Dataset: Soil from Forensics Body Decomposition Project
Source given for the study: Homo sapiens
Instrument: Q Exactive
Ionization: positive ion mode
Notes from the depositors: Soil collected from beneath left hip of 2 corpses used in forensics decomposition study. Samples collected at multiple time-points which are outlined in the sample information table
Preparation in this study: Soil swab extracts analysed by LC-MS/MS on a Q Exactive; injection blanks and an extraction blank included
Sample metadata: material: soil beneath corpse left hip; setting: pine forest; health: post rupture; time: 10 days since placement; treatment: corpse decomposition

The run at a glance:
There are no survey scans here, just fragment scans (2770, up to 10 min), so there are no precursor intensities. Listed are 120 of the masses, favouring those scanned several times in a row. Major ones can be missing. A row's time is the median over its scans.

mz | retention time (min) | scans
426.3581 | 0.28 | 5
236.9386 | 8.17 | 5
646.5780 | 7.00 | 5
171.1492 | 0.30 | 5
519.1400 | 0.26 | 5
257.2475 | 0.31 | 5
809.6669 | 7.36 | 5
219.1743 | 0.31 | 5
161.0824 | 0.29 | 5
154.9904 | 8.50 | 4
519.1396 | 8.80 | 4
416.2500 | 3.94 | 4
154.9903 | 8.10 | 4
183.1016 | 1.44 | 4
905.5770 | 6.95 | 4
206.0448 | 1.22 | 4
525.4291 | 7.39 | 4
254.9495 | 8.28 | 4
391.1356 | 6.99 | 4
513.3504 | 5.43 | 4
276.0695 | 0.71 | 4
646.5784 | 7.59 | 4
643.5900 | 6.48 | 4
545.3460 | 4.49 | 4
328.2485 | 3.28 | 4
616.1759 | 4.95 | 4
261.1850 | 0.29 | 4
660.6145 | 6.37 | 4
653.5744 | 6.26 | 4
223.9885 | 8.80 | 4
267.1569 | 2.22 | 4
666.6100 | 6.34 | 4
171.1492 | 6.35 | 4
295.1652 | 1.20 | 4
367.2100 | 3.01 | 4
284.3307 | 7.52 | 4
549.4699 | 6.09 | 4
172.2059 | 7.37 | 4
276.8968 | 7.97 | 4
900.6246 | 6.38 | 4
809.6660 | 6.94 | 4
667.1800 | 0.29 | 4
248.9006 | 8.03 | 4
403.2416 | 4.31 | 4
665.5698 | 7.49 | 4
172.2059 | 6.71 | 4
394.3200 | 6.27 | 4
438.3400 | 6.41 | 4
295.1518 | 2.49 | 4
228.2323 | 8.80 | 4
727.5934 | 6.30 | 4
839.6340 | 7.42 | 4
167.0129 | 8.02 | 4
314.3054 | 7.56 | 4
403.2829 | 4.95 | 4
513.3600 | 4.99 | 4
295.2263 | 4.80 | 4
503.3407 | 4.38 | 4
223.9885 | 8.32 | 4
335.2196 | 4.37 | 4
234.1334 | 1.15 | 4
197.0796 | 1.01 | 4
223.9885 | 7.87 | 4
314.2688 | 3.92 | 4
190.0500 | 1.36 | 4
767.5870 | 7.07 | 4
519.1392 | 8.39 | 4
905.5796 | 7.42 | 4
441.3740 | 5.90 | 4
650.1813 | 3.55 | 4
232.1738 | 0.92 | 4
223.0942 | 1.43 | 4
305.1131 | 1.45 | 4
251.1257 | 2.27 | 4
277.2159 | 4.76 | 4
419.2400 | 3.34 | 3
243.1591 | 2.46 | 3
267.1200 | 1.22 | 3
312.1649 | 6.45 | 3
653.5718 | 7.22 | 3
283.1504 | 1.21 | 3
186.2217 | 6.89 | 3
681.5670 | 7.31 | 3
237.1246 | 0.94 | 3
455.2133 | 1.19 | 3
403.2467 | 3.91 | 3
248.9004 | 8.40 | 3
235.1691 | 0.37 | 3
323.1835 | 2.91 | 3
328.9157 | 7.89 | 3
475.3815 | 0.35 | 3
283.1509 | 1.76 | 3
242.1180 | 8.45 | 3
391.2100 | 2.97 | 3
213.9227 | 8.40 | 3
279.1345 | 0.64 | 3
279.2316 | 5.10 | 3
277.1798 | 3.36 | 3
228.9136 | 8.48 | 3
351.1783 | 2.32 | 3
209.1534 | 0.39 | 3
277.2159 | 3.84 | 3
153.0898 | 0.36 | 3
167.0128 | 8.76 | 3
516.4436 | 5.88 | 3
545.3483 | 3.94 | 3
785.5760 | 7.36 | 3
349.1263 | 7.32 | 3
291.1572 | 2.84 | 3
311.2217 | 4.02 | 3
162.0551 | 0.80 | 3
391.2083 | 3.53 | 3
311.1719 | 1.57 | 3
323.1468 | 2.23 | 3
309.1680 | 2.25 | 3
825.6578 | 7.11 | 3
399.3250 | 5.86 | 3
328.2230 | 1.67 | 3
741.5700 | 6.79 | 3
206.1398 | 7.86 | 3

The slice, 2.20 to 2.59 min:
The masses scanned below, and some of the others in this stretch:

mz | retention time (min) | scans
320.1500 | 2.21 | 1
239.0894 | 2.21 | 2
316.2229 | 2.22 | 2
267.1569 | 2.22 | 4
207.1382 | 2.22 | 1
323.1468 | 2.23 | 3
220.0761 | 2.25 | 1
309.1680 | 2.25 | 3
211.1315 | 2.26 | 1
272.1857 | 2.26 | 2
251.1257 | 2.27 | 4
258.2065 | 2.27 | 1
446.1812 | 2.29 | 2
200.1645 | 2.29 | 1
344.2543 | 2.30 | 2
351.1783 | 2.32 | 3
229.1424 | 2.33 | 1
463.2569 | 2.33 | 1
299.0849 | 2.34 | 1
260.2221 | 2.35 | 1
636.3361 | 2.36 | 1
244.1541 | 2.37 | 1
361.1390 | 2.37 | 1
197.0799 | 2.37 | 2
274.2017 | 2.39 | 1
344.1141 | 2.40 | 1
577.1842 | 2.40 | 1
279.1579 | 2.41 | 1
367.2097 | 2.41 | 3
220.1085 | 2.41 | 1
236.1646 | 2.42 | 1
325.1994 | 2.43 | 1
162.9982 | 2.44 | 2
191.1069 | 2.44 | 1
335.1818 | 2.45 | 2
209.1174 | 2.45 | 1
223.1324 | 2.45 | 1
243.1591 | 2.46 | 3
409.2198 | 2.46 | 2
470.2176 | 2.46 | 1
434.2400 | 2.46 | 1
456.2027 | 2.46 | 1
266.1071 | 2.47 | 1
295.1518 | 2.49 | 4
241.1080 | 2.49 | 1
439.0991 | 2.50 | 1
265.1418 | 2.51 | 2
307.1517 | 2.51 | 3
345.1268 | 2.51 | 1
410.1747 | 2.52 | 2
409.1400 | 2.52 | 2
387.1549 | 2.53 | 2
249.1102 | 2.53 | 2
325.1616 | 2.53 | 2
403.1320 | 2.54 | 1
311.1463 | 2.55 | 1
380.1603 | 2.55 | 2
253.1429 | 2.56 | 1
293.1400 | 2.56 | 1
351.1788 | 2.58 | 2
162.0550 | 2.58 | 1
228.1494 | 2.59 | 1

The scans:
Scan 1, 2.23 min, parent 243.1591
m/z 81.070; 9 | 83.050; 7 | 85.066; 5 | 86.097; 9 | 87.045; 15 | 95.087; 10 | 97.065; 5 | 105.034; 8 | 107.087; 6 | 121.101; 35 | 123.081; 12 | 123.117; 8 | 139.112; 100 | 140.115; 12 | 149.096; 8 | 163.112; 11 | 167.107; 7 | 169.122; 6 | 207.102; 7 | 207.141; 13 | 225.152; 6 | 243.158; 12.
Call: C13H23O4+; most likely C13H22O4 as [M+H]+. No structure assigned.
Assigned peaks: 243.158: C13H23O4+ precursor; 169.122: C10H17O2+; 167.107: C10H15O2+; 163.112: C11H15O+; 149.096: C10H13O+; 139.112: C9H15O+; 123.117: C9H15+; 123.081: C8H11O+; 105.034: C7H5O+; 97.065: C6H9O+; 87.045: C4H7O2+; 83.050: C5H7O+; 81.070: C6H9+

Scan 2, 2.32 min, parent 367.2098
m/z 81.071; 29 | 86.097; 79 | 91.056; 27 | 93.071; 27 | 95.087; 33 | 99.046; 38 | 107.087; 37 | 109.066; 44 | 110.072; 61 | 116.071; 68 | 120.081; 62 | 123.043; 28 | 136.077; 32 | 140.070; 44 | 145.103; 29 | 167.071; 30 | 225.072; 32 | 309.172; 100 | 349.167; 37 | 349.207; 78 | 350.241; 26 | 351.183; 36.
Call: Fragments with one fitting formula: 120.081 C8H10N+, 116.071 C5H10NO2+, 95.087 C7H11+, 86.097 C5H12N+. Possible markers: 120.081 (phenylalanine immonium), 86.097 (leucine or isoleucine immonium). No formula scored well. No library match.

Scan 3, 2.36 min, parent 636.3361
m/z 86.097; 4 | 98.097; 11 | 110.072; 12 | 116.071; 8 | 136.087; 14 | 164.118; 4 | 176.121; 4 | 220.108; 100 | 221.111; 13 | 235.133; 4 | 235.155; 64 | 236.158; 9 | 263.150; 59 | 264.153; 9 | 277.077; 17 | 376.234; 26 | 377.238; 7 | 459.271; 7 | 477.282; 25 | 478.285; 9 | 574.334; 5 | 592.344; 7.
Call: Fragments with one fitting formula: 136.087 C7H10N3+, 116.071 C5H10NO2+, 98.097 C6H12N+. No formula scored well. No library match.

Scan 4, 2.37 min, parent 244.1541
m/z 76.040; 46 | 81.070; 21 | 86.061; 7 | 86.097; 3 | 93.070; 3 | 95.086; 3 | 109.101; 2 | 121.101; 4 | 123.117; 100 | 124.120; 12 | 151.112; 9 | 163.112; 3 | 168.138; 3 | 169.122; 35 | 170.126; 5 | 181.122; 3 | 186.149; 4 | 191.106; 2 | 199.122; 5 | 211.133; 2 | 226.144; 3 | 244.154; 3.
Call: Composition C12H22NO4+; not identified further. Class: Carboxylic acids and derivatives.
Assigned peaks: 244.154: C12H22NO4+ precursor; 169.122: C10H17O2+; 151.112: C10H15O+; 123.117: C9H15+; 86.061: C4H8NO+; 81.070: C6H9+; 76.040: C2H6NO2+

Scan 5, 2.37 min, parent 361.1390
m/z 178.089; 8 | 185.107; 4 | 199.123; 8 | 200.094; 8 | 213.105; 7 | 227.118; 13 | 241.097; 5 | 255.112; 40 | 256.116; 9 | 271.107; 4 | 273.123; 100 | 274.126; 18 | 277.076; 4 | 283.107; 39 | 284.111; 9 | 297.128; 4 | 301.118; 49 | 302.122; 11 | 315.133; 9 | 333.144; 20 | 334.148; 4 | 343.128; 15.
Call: C18H21N2O6+; most likely C18H20N2O6 as [M+H]+. No structure assigned.
Assigned peaks: 343.128: C18H19N2O5+; 333.144: C17H21N2O5+; 315.133: C17H19N2O4+; 301.118: C16H17N2O4+; 283.107: C16H15N2O3+; 273.123: C15H17N2O3+; 255.112: C15H15N2O2+; 241.097: C14H13N2O2+; 227.118: C14H15N2O+; 199.123: C13H15N2+; 185.107: C12H13N2+
Candidates for C18H20N2O6 [M+H]+, with the chance of each: CC1=C(CCC(=O)O)C(=Cc2[nH]c(C=O)c(C)c2CCC(=O)O)NC1=O (in silico) (0.09); Cc1c(-c2[nH]c(C=O)c(CCC(=O)O)c2C)[nH]c(C=O)c1CCC(=O)O (in silico) (0.03); Cc1c(C=O)[nH]c(-c2[nH]c(C=O)c(C)c2CCC(=O)O)c1CCC(=O)O (in silico) (0.03); other (0.85)

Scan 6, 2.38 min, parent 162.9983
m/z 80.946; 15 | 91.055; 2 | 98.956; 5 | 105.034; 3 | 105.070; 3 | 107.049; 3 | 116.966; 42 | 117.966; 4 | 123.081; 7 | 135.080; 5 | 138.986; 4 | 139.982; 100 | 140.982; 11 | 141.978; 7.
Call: Reads as inorganic or metal-containing ion.

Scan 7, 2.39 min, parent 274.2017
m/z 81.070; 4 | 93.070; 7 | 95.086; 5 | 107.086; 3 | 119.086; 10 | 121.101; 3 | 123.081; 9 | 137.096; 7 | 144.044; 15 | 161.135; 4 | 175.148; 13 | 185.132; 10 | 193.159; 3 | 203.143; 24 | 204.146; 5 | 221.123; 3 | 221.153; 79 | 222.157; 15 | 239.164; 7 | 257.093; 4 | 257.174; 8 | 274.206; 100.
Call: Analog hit: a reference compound | NC(CCCCCC(=O)O)CCCCC(=O)O | [M+H]+ | delta +28.0313 | +C2H4. So [M+H]+ of C14H27NO4. The link is tentative.
Assigned peaks: 257.174: C14H25O4+; 239.164: C14H23O3+; 221.153: C14H21O2+; 203.143: C14H19O+; 193.159: C13H21O+; 185.132: C14H17+; 175.148: C13H19+; 137.096: C9H13O+; 123.081: C8H11O+; 119.086: C9H11+; 107.086: C8H11+; 95.086: C7H11+; 93.070: C7H9+; 81.070: C6H9+

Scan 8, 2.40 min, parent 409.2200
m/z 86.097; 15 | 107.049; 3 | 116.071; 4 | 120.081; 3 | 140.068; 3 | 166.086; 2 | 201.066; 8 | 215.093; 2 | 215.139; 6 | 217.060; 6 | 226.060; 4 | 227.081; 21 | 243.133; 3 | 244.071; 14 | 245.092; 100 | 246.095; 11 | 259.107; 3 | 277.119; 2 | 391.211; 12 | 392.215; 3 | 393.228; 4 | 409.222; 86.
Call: Losses from the precursor: H2O to 391.211. Fragments with one fitting formula: 86.097 C5H12N+. Possible markers: 86.097 (leucine or isoleucine immonium). No formula scored well. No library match.

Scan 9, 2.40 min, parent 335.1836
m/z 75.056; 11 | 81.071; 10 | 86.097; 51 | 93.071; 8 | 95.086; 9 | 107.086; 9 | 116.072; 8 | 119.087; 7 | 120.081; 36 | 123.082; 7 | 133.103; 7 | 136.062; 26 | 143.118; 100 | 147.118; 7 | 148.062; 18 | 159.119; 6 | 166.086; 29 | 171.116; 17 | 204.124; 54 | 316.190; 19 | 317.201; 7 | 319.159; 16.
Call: Fragments with one fitting formula: 120.081 C8H10N+, 107.086 C8H11+, 95.086 C7H11+, 86.097 C5H12N+, 75.056 C2H7N2O+. Possible markers: 120.081 (phenylalanine immonium), 86.097 (leucine or isoleucine immonium). No formula scored well. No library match.

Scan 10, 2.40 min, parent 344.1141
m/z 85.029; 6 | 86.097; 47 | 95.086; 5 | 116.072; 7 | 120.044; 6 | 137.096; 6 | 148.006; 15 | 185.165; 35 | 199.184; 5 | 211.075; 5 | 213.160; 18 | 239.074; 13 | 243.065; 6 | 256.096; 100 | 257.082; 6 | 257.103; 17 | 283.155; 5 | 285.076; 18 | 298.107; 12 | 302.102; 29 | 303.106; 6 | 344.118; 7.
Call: Fragments with one fitting formula: 95.086 C7H11+, 86.097 C5H12N+, 85.029 C4H5O2+. Possible markers: 86.097 (leucine or isoleucine immonium). No formula scored well. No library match.

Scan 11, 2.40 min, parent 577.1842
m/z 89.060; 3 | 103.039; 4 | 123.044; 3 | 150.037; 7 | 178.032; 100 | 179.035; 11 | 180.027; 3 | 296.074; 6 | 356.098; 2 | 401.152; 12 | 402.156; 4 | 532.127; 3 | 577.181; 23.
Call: C27H33N2O10S+; most likely C27H32N2O10S as [M+H]+. No structure assigned.
Assigned peaks: 577.181: C27H33N2O10S+ precursor; 401.152: C21H25N2O4S+; 296.074: C17H14NO2S+; 178.032: C9H8NOS+; 150.037: C8H8NS+; 103.039: C4H7O3+
Candidates for C27H32N2O10S [M+H]+, with the chance of each: CC(=O)OC1C(=O)N(CCN(C)C)c2ccccc2SC1c1ccc(OC2OC(C(=O)O)C(O)C(O)C2O)cc1 (in silico) (0.21); other (0.79)

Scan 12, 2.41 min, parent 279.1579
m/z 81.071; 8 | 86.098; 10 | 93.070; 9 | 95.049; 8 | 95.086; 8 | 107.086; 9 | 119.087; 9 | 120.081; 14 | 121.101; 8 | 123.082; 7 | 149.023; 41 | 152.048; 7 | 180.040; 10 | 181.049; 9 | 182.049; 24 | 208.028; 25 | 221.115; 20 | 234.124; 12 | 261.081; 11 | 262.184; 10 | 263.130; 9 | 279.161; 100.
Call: Fragments with one fitting formula: 120.081 C8H10N+, 107.086 C8H11+, 95.086 C7H11+, 93.070 C7H9+, 81.071 C6H9+. Possible markers: 120.081 (phenylalanine immonium). No formula scored well. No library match.

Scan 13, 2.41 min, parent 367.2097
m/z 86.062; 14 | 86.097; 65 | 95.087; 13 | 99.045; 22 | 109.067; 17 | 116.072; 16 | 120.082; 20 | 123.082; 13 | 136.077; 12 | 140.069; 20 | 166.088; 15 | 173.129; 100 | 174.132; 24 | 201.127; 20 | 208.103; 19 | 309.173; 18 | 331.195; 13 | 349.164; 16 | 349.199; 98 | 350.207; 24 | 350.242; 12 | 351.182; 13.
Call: Losses from the precursor: H2O to 349.199. Fragments with one fitting formula: 86.097 C5H12N+. Possible markers: 86.097 (leucine or isoleucine immonium). No formula scored well. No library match.

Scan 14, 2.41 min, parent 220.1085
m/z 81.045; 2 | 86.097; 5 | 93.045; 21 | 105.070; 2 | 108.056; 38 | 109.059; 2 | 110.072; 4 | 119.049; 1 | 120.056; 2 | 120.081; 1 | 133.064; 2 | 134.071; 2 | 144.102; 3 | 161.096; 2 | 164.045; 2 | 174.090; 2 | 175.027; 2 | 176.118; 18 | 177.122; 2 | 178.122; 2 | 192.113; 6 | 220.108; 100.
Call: Losses from the precursor: CO2 to 176.118. Fragments with one fitting formula: 86.097 C5H12N+. Tentative formulas, best first: C11H14N3O2+ 0.25. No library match.

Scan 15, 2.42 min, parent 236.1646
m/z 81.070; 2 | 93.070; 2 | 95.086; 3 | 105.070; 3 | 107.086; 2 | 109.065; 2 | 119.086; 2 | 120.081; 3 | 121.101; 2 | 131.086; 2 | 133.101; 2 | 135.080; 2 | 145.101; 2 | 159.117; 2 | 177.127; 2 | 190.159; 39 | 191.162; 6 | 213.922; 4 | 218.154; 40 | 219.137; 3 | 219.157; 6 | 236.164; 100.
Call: C14H22NO2+; most likely C14H21NO2 as [M+H]+. No structure assigned.
Assigned peaks: 236.164: C14H22NO2+ precursor; 219.137: C14H19O2+; 218.154: C14H20NO+; 190.159: C13H20N+; 177.127: C12H17O+; 135.080: C9H11O+; 131.086: C10H11+; 120.081: C8H10N+; 119.086: C9H11+; 109.065: C7H9O+; 107.086: C8H11+; 105.070: C8H9+; 95.086: C7H11+; 93.070: C7H9+; 81.070: C6H9+

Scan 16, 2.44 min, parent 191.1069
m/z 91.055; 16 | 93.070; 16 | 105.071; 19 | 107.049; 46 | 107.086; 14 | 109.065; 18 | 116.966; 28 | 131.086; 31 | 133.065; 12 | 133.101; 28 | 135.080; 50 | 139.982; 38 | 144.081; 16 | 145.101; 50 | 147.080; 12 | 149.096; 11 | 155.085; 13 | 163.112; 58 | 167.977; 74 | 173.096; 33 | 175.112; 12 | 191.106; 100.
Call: Composition C12H15O2+; not identified further.
Assigned peaks: 191.106: C12H15O2+ precursor; 173.096: C12H13O+; 163.112: C11H15O+; 155.085: C12H11+; 149.096: C10H13O+; 147.080: C10H11O+; 135.080: C9H11O+; 133.065: C9H9O+; 131.086: C10H11+; 109.065: C7H9O+; 107.086: C8H11+; 107.049: C7H7O+; 93.070: C7H9+; 91.055: C7H7+

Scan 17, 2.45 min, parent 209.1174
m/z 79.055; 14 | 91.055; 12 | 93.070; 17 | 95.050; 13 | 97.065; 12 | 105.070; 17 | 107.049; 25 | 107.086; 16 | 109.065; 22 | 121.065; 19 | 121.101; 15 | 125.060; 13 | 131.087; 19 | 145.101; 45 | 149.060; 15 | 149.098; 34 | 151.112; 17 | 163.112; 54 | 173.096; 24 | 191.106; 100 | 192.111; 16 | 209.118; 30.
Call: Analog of 8-[3-oxo-2-[(E)-pent-2-enyl]cyclopenten-1-yl]octanoic acid (CCC=CCC1=C(CCCCCCCC(=O)O)CCC1=O); mass difference -84.0939, -C6H12. That gives C12H16O3 ([M+H]+). The link is tentative.
Assigned peaks: 209.118: C12H17O3+ precursor; 191.106: C12H15O2+; 173.096: C12H13O+; 163.112: C11H15O+; 149.060: C9H9O2+; 121.065: C8H9O+; 109.065: C7H9O+; 107.086: C8H11+; 107.049: C7H7O+; 105.070: C8H9+; 97.065: C6H9O+; 95.050: C6H7O+; 93.070: C7H9+; 91.055: C7H7+; 79.055: C6H7+

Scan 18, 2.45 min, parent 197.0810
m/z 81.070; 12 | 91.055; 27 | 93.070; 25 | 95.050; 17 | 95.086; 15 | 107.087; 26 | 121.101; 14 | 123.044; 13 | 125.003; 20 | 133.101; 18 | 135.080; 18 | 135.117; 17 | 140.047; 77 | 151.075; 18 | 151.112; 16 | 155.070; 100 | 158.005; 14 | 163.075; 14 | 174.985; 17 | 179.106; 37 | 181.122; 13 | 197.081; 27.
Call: C10H13O4+; most likely C10H12O4 as [M+H]+. No structure assigned.
Assigned peaks: 197.081: C10H13O4+ precursor; 155.070: C8H11O3+; 151.075: C9H11O2+; 140.047: C7H8O3+•; 135.080: C9H11O+; 123.044: C7H7O2+; 95.086: C7H11+; 95.050: C6H7O+; 93.070: C7H9+; 91.055: C7H7+; 81.070: C6H9+
Candidates for C10H12O4 [M+H]+, with the chance of each: 3',5'-Dimethoxy-4'-hydroxyacetophenone, COc1cc(C(C)=O)cc(OC)c1O (0.14); 1-(3-hydroxy-4,5-dimethoxyphenyl)ethanone, COc1cc(C(C)=O)cc(O)c1OC (0.04); other (0.82)

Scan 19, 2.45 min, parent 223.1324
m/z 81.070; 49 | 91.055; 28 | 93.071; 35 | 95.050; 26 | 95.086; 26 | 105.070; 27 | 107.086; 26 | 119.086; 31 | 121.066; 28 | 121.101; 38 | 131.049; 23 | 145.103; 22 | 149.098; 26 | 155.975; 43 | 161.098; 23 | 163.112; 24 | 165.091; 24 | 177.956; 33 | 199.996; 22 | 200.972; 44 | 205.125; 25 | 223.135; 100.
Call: Best ion formula, uncertain: C13H19O3+. This spectrum alone may not be enough to confirm it.

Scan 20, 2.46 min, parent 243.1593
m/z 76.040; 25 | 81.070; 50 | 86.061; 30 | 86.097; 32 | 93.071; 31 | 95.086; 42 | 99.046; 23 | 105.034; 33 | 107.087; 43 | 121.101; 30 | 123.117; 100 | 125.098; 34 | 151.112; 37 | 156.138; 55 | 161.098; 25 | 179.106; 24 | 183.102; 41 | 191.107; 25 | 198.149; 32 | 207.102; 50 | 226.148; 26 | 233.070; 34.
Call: Fragments with one fitting formula: 123.117 C9H15+, 95.086 C7H11+, 86.097 C5H12N+, 81.070 C6H9+. Possible markers: 86.097 (leucine or isoleucine immonium). No formula scored well. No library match.

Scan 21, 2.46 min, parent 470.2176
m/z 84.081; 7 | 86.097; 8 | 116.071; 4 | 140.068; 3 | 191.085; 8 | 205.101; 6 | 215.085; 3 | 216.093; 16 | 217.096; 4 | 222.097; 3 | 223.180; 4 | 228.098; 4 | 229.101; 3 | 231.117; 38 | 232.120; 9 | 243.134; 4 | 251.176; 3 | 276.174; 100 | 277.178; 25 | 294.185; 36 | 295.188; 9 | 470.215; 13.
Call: C26H32NO7+; most likely C26H31NO7 as [M+H]+. No structure assigned. Class: Organooxygen compounds.
Assigned peaks: 470.215: C26H32NO7+ precursor; 294.185: C20H24NO+; 276.174: C20H22N+; 231.117: C18H15+; 216.093: C17H12+•; 205.101: C16H13+; 191.085: C15H11+; 86.097: C5H12N+; 84.081: C5H10N+
Candidates for C26H31NO7 [M+H]+, with the chance of each: CN(C)CCC=C1c2ccccc2CC(OC2OC(C(=O)O)C(O)C(O)C2O)c2ccccc21 (in silico) (0.18); C[N+](C)(CCC=C1c2ccccc2CC(O)c2ccccc21)C1OC(C(=O)[O-])C(O)C(O)C1O (0.09); other (0.73)

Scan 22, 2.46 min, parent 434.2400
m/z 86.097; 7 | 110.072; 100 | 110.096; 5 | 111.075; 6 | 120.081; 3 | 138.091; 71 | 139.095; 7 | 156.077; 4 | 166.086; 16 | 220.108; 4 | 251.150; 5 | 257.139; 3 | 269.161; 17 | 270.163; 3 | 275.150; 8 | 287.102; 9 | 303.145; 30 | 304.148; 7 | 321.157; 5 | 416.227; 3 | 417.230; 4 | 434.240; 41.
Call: Best ion formula, uncertain: C21H32N5O5+.
Assigned peaks: 434.240: C21H32N5O5+ precursor; 321.157: C15H21N4O4+; 303.145: C15H19N4O3+; 287.102: C15H15N2O4+; 275.150: C14H19N4O2+; 269.161: C12H21N4O3+; 251.150: C12H19N4O2+; 166.086: C9H12NO2+; 156.077: C6H10N3O2+; 138.091: C8H12NO+; 110.096: C7H12N+; 110.072: C5H8N3+; 86.097: C5H12N+

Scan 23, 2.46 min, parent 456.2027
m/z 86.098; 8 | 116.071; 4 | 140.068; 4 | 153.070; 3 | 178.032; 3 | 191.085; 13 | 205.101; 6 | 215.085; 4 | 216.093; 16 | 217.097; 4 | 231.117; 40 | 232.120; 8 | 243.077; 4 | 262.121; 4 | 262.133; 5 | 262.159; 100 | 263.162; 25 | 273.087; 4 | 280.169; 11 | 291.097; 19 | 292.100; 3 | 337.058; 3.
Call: Tentatively CNCCC=C1c2ccccc2CC(OC2OC(C(=O)O)C(O)C(O)C2O)c2ccccc21 or a related isomer (C25H29NO7, [M+H]+).
Assigned peaks: 280.169: C19H22NO+; 262.159: C19H20N+; 231.117: C18H15+; 216.093: C17H12+•; 215.085: C17H11+; 205.101: C16H13+; 191.085: C15H11+

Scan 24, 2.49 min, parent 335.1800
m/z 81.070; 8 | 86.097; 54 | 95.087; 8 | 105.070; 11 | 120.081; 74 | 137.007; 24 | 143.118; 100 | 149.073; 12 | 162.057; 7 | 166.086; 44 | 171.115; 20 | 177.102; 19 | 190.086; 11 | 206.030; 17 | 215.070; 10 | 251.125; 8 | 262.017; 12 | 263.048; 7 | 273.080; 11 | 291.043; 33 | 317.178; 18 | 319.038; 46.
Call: Fragments with one fitting formula: 120.081 C8H10N+, 105.070 C8H9+, 86.097 C5H12N+, 81.070 C6H9+. Possible markers: 120.081 (phenylalanine immonium), 86.097 (leucine or isoleucine immonium). No formula scored well. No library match.

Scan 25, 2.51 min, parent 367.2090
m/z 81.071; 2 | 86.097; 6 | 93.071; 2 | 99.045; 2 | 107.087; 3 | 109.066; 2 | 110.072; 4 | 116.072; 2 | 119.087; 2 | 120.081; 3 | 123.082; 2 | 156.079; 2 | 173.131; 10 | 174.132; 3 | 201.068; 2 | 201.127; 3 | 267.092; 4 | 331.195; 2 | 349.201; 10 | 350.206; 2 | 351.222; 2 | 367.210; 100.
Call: Losses from the precursor: H2O to 349.201. Fragments with one fitting formula: 120.081 C8H10N+, 86.097 C5H12N+. Possible markers: 120.081 (phenylalanine immonium), 86.097 (leucine or isoleucine immonium). No formula scored well. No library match.

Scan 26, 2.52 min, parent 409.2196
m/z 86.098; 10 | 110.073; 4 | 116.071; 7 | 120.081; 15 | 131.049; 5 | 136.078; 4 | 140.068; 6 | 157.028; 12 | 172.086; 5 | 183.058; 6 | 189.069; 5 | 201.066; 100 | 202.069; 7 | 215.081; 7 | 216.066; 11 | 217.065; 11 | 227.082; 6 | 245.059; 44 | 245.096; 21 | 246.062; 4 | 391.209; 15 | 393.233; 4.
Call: Losses from the precursor: H2O to 391.209. Fragments with one fitting formula: 120.081 C8H10N+, 116.071 C5H10NO2+. No formula scored well. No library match.

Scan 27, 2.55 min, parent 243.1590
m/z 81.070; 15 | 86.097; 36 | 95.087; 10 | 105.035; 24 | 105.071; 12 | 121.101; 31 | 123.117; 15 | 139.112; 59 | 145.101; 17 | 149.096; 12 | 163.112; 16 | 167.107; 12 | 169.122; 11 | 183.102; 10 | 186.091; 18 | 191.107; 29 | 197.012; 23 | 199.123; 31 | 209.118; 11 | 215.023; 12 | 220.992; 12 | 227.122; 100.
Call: Fragments with one fitting formula: 123.117 C9H15+, 86.097 C5H12N+, 81.070 C6H9+. Possible markers: 86.097 (leucine or isoleucine immonium). No formula scored well. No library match.

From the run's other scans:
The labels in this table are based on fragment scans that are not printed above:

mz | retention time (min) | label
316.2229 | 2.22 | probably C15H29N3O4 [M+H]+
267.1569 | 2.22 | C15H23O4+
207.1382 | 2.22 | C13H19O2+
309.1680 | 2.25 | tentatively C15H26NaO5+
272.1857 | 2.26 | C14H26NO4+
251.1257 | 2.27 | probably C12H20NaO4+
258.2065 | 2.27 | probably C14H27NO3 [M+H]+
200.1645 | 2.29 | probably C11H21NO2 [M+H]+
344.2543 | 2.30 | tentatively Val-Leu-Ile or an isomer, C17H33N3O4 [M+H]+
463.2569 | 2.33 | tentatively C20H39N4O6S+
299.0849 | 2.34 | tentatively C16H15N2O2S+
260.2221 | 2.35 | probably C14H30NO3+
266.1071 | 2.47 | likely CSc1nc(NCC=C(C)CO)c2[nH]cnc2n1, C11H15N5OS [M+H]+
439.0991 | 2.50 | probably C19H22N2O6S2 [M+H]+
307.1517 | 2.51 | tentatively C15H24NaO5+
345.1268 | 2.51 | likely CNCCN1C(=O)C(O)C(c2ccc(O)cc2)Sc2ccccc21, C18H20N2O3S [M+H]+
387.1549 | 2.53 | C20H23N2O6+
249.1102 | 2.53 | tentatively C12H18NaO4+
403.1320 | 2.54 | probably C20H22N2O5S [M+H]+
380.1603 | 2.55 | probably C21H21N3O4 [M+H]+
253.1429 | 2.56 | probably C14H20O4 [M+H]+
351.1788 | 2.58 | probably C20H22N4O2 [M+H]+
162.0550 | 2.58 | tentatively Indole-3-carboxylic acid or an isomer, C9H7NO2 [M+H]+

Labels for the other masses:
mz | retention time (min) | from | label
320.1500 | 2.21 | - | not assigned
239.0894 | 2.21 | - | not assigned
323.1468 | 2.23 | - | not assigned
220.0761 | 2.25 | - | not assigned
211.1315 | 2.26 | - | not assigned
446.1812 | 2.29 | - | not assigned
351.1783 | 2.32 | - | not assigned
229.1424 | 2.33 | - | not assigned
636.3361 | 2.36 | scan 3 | not assigned
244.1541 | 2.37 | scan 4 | C12H22NO4+
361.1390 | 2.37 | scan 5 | probably C18H20N2O6 [M+H]+
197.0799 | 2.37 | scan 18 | probably C10H12O4 [M+H]+
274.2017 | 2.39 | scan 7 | probably C14H27NO4 [M+H]+
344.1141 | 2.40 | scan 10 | not assigned
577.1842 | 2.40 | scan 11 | probably C27H32N2O10S [M+H]+
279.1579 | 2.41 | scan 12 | not assigned
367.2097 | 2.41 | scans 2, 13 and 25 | not assigned
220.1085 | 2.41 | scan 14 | not assigned
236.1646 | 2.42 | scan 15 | probably C14H21NO2 [M+H]+
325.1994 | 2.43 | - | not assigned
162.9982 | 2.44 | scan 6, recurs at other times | probably an inorganic or metal-containing ion (perhaps background, or a peak's tail)
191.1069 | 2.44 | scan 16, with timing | probably [M+H-H2O]+ of the molecule that gives 209.1174 (C12H16O3)
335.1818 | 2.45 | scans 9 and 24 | not assigned
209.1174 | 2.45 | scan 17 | probably C12H16O3 [M+H]+
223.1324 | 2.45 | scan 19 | tentatively C13H19O3+
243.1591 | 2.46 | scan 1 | probably C13H22O4 [M+H]+
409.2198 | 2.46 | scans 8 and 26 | not assigned
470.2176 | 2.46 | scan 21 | probably C26H31NO7 [M+H]+
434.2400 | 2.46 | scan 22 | tentatively C21H32N5O5+
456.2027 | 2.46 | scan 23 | tentatively CNCCC=C1c2ccccc2CC(OC2OC(C(=O)O)C(O)C(O)C2O)c2ccccc21 or an isomer, C25H29NO7 [M+H]+
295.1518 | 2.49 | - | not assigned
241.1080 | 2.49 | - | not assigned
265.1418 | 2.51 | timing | probably [M+Na]+ of the molecule that gives 243.1591 (C13H22O4)
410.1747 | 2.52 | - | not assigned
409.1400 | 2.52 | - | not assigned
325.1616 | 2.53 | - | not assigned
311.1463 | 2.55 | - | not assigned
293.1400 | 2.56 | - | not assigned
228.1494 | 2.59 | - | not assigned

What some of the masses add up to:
- At 2.45 min, 2 masses probably come from one molecule, C12H16O3: 209.1174 [M+H]+ and 191.1069 [M+H-H2O]+.
- At 2.46 min, 2 masses probably come from one molecule, C13H22O4: 243.1591 [M+H]+ and 265.1418 [M+Na]+.